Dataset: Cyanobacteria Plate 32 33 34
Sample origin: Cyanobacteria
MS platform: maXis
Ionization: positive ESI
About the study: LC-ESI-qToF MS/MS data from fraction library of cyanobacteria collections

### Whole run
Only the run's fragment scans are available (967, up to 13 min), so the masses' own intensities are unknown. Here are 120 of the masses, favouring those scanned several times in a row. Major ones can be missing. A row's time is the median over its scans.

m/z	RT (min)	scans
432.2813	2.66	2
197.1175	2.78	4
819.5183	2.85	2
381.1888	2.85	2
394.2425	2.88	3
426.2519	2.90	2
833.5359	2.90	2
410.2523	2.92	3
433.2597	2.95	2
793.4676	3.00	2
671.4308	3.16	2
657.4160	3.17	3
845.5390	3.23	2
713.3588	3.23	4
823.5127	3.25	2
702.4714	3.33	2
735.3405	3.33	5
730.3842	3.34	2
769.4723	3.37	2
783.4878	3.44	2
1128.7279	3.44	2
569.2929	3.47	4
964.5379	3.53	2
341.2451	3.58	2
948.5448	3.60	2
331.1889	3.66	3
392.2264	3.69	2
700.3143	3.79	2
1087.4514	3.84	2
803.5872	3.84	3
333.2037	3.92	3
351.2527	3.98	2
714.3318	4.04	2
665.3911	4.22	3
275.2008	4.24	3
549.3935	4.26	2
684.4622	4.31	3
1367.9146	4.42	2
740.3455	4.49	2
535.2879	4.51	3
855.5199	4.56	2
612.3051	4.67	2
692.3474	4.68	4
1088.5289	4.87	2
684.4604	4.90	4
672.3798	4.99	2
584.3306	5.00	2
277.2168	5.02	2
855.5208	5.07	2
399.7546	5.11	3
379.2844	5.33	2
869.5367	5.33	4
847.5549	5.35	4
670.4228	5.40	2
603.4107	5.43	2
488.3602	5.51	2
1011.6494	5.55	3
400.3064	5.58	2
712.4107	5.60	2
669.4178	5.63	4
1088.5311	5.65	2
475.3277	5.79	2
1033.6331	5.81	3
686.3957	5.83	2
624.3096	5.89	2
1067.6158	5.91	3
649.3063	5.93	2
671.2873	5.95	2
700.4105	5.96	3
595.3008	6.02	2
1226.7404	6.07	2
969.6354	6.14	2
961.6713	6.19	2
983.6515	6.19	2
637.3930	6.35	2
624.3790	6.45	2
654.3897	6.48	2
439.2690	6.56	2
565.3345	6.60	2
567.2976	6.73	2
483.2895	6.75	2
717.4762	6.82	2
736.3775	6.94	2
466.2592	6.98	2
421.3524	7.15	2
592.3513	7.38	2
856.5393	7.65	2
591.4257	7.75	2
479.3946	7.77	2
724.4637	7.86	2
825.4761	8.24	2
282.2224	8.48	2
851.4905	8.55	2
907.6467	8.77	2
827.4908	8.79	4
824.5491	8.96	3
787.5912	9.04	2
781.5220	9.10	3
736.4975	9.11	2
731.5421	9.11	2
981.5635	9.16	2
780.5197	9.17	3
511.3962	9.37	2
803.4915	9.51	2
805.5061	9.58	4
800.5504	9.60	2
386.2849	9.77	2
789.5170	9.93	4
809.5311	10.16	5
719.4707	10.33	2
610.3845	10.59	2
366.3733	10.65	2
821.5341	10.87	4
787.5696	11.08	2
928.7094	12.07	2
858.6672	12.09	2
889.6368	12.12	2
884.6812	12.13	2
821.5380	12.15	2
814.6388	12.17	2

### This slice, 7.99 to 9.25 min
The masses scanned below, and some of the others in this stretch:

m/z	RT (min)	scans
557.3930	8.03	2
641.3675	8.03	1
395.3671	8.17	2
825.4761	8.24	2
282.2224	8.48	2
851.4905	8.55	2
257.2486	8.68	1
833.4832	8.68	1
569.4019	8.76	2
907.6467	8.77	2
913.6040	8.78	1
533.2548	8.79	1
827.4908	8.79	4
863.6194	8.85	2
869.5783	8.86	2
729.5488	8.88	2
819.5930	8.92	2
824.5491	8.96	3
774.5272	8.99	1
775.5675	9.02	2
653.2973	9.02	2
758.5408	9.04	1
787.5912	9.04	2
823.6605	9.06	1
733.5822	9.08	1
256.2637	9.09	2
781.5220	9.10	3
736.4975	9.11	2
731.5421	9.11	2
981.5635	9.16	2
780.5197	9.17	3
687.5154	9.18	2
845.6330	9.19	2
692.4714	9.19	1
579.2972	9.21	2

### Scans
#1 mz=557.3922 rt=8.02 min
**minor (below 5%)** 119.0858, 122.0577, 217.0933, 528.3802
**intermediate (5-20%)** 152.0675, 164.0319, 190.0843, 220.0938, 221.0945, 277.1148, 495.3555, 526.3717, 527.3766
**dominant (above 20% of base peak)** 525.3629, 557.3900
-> Ion C31H54N2NaO5+, likely [M+Na]+ of C31H54N2O5; structure open. (p = 0.82).
Fragment ions:
  m/z 557.3900 C31H54N2NaO5+ precursor
  m/z 526.3717 C30H51N2NaO4+•
  m/z 525.3629 C30H50N2NaO4+ loss of CH4O
  m/z 277.1148 C12H18N2NaO4+
  m/z 220.0938 C10H15NNaO3+
  m/z 217.0933 C10H14N2NaO2+
  m/z 190.0843 C9H13NNaO2+
  m/z 164.0319 C6H7NNaO3+
  m/z 152.0675 C6H11NNaO2+
  m/z 122.0577 C5H9NNaO+
  m/z 119.0858 C9H11+
Chance of each structure for C31H54N2O5 [M+Na]+:
  CCCCCCCCCC(C)=CC(CC=CCCC(=O)N(C)C(COC)C(=O)N1CCCC1C(C)=O)OC 0.27
  none of these 0.73

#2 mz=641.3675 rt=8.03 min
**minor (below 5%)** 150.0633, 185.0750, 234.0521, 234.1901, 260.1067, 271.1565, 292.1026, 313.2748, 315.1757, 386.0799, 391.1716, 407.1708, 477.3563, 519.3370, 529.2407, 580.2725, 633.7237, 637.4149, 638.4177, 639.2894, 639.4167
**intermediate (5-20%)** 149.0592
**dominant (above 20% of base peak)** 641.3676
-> Best ion formula, uncertain: C35H54NaO9+. Another ion of the same compound would help confirm this.

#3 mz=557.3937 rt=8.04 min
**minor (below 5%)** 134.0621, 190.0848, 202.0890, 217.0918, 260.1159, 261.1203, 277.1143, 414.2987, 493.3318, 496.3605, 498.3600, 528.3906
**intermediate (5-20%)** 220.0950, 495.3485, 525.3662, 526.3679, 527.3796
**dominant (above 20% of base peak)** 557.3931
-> Ion C31H54N2NaO5+, likely [M+Na]+ of C31H54N2O5; structure open. (p = 0.98).
Fragment ions:
  m/z 557.3931 C31H54N2NaO5+ precursor
  m/z 528.3906 C30H53N2NaO4+•
  m/z 527.3796 C30H52N2NaO4+ loss of CH2O
  m/z 525.3662 C30H50N2NaO4+ loss of CH4O
  m/z 498.3600 C31H48NO4+
  m/z 496.3605 C29H49N2NaO3+•
  m/z 277.1143 C12H18N2NaO4+
  m/z 261.1203 C12H18N2NaO3+
  m/z 220.0950 C10H15NNaO3+
  m/z 190.0848 C9H13NNaO2+
Chance of each structure for C31H54N2O5 [M+Na]+:
  CCCCCCCCCC(C)=CC(CC=CCCC(=O)N(C)C(COC)C(=O)N1CCCC1C(C)=O)OC 0.33
  none of these 0.67

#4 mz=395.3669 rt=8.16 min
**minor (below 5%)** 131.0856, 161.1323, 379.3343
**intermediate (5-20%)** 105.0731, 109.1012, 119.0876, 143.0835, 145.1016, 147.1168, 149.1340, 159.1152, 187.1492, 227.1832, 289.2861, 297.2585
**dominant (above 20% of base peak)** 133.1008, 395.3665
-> Best ion formula, uncertain: C29H47+. (p = 0.64).
Fragment ions:
  m/z 395.3665 C29H47+ precursor
  m/z 379.3343 C28H43+ loss of CH4
  m/z 297.2585 C22H33+ loss of C7H14
  m/z 187.1492 C14H19+
  m/z 161.1323 C12H17+
  m/z 147.1168 C11H15+
  m/z 145.1016 C11H13+
  m/z 133.1008 C10H13+
  m/z 131.0856 C10H11+
  m/z 109.1012 C8H13+

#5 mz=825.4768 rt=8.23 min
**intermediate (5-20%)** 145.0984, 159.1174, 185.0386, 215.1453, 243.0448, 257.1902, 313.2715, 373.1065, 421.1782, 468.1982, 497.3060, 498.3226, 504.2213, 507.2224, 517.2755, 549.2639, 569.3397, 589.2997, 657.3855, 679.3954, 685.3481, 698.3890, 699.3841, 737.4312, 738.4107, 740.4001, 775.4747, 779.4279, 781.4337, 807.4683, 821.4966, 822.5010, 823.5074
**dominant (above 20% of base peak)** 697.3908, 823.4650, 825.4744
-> Losses from the precursor: H2O to 807.4683. Fragments with one fitting formula: 159.1174 C12H15+.

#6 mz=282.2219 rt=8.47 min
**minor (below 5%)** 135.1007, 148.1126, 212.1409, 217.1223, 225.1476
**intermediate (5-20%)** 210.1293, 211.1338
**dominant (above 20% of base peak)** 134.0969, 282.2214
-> Ion C20H28N+, likely [M+H]+ of C20H27N; structure open. This scan alone may not settle the call. (p = 0.90).
Fragment ions:
  m/z 282.2214 C20H28N+ precursor
  m/z 148.1126 C10H14N+
  m/z 134.0969 C9H12N+
Chance of each structure for C20H27N [M+H]+:
  N-phenyl-4-(2,4,4-trimethylpentan-2-yl)aniline, CC(C)(C)CC(C)(C)c1ccc(Nc2ccccc2)cc1 0.09
  DBDPA, CC(C)(C)c1ccc(Nc2ccc(C(C)(C)C)cc2)cc1 0.09
  none of these 0.82

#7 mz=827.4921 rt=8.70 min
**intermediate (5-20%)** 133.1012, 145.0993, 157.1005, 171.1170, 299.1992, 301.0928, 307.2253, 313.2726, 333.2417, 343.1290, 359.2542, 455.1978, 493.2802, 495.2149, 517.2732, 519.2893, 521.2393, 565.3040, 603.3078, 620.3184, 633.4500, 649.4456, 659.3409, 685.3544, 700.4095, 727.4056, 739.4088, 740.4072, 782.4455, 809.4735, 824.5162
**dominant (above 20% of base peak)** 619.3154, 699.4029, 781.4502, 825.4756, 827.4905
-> Losses from the precursor: C2H6O to 781.4502. Fragments with one fitting formula: 171.1170 C13H15+, 157.1005 C12H13+, 133.1012 C10H13+.

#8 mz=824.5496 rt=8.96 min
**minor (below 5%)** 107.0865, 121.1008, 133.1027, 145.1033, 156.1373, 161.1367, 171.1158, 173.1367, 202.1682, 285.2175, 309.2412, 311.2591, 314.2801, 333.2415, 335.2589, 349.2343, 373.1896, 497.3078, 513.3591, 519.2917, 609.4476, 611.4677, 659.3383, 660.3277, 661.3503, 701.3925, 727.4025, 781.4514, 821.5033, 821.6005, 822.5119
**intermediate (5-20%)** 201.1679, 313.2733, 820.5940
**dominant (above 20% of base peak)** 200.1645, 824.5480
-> Fragments with one fitting formula: 121.1008 C9H13+, 107.0865 C8H11+.

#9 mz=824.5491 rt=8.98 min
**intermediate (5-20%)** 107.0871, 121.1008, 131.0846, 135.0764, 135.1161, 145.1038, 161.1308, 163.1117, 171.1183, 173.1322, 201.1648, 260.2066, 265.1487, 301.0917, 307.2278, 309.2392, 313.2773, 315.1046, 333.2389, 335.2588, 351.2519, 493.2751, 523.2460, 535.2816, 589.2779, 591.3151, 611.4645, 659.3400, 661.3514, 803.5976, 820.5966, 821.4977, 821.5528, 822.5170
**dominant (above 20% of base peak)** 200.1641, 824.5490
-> Fragments with one fitting formula: 173.1322 C13H17+, 135.1161 C10H15+, 121.1008 C9H13+.

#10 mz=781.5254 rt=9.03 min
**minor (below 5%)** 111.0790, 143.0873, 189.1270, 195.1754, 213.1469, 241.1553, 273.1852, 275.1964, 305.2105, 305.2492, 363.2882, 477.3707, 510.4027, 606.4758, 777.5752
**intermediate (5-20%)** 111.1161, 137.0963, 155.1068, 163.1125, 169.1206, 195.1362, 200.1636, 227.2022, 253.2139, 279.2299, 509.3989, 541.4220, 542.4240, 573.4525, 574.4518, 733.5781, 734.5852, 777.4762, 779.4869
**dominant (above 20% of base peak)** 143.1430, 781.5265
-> Fragments with one fitting formula: 163.1125 C11H15O+, 111.1161 C8H15+.

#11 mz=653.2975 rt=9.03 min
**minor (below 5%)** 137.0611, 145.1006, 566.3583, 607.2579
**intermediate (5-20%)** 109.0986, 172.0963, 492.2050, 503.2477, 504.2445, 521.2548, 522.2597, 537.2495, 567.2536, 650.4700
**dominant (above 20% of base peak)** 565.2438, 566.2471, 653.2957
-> Losses from the precursor: C5H8O4 to 521.2548. Fragments with one fitting formula: 145.1006 C11H13+.

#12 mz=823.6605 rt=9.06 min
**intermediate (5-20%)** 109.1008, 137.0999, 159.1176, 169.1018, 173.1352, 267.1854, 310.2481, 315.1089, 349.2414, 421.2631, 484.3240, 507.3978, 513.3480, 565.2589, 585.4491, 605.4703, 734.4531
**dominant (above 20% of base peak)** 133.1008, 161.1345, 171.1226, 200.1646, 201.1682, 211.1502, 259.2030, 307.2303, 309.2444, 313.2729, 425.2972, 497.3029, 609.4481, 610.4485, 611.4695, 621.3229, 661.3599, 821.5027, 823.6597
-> Fragments with one fitting formula: 169.1018 C13H13+, 159.1176 C12H15+, 133.1008 C10H13+, 109.1008 C8H13+.

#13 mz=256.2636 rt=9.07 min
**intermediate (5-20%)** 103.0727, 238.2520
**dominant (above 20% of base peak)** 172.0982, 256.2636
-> Ion C16H34NO+, likely [M+H]+ of C16H33NO; structure open.

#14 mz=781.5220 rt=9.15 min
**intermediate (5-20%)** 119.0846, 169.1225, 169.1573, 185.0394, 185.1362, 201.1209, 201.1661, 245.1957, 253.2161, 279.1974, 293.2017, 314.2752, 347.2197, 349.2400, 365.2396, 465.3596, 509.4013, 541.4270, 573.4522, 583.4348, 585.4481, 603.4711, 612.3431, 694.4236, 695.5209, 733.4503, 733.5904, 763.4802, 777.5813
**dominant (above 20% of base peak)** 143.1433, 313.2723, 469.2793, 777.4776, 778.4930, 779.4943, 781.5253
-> Losses from the precursor: C3H2O3 to 695.5209. Fragments with one fitting formula: 143.1433 C9H19O+.

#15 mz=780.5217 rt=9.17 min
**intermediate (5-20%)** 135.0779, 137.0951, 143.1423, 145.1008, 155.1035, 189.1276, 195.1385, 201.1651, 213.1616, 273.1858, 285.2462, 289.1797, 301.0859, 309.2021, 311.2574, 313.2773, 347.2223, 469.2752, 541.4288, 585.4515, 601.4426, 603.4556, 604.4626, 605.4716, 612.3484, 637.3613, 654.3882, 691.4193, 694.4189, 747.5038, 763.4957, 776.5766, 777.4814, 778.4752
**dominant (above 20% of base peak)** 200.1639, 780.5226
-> Losses from the precursor: NH3 to 763.4957. Fragments with one fitting formula: 145.1008 C11H13+.

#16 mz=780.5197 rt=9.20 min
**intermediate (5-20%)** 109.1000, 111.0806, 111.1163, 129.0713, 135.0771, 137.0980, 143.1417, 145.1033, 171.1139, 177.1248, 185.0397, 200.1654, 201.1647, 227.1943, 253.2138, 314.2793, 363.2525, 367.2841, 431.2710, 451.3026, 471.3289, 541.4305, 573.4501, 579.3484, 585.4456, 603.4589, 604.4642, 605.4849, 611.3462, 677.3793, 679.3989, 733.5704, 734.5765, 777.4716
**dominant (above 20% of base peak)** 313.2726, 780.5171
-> Best ion formula, uncertain: C43H75NO9P+. (p = 0.58).
Fragment ions:
  m/z 780.5171 C43H75NO9P+ precursor
  m/z 679.3989 C37H60O9P+
  m/z 603.4589 C37H63O6+
  m/z 573.4501 C36H61O5+
  m/z 451.3026 C26H43O6+
  m/z 431.2710 C26H40O3P+
  m/z 367.2841 C22H39O4+
  m/z 363.2525 C22H35O4+
  m/z 313.2726 C19H37O3+
  m/z 201.1647 C15H21+
  m/z 200.1654 C11H22NO2+
  m/z 111.1163 C8H15+
  m/z 111.0806 C7H11O+
  m/z 109.1000 C8H13+

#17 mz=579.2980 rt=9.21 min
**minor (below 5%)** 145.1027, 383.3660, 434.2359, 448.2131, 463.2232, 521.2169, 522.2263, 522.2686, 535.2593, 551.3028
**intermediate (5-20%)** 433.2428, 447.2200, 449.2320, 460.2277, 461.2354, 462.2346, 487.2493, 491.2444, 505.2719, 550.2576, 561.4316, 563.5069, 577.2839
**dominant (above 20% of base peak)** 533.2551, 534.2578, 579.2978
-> Losses from the precursor: CO to 551.3028, C2H6O to 533.2551.

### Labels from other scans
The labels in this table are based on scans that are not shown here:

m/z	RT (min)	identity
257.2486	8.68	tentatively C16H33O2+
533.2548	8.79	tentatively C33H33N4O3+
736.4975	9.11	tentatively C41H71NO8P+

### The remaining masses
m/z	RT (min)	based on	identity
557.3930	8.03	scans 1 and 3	probably C31H54N2O5 [M+Na]+
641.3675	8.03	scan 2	tentatively C35H54NaO9+
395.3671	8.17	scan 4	tentatively C29H47+
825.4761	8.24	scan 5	unlabelled
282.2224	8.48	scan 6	probably C20H27N [M+H]+
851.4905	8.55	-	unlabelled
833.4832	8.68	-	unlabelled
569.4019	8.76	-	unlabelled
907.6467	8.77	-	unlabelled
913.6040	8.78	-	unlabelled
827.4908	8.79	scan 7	unlabelled
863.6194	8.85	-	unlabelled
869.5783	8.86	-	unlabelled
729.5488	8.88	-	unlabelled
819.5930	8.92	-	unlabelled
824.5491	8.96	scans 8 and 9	unlabelled
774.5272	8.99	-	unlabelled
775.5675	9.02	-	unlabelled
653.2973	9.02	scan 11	unlabelled
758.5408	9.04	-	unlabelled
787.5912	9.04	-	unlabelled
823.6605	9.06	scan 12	unlabelled
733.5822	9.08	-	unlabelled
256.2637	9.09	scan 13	probably C16H33NO [M+H]+
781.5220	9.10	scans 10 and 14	unlabelled
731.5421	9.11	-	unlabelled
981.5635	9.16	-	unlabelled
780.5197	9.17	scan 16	tentatively C43H75NO9P+
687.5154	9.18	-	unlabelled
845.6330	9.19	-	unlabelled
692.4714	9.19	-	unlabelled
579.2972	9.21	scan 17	unlabelled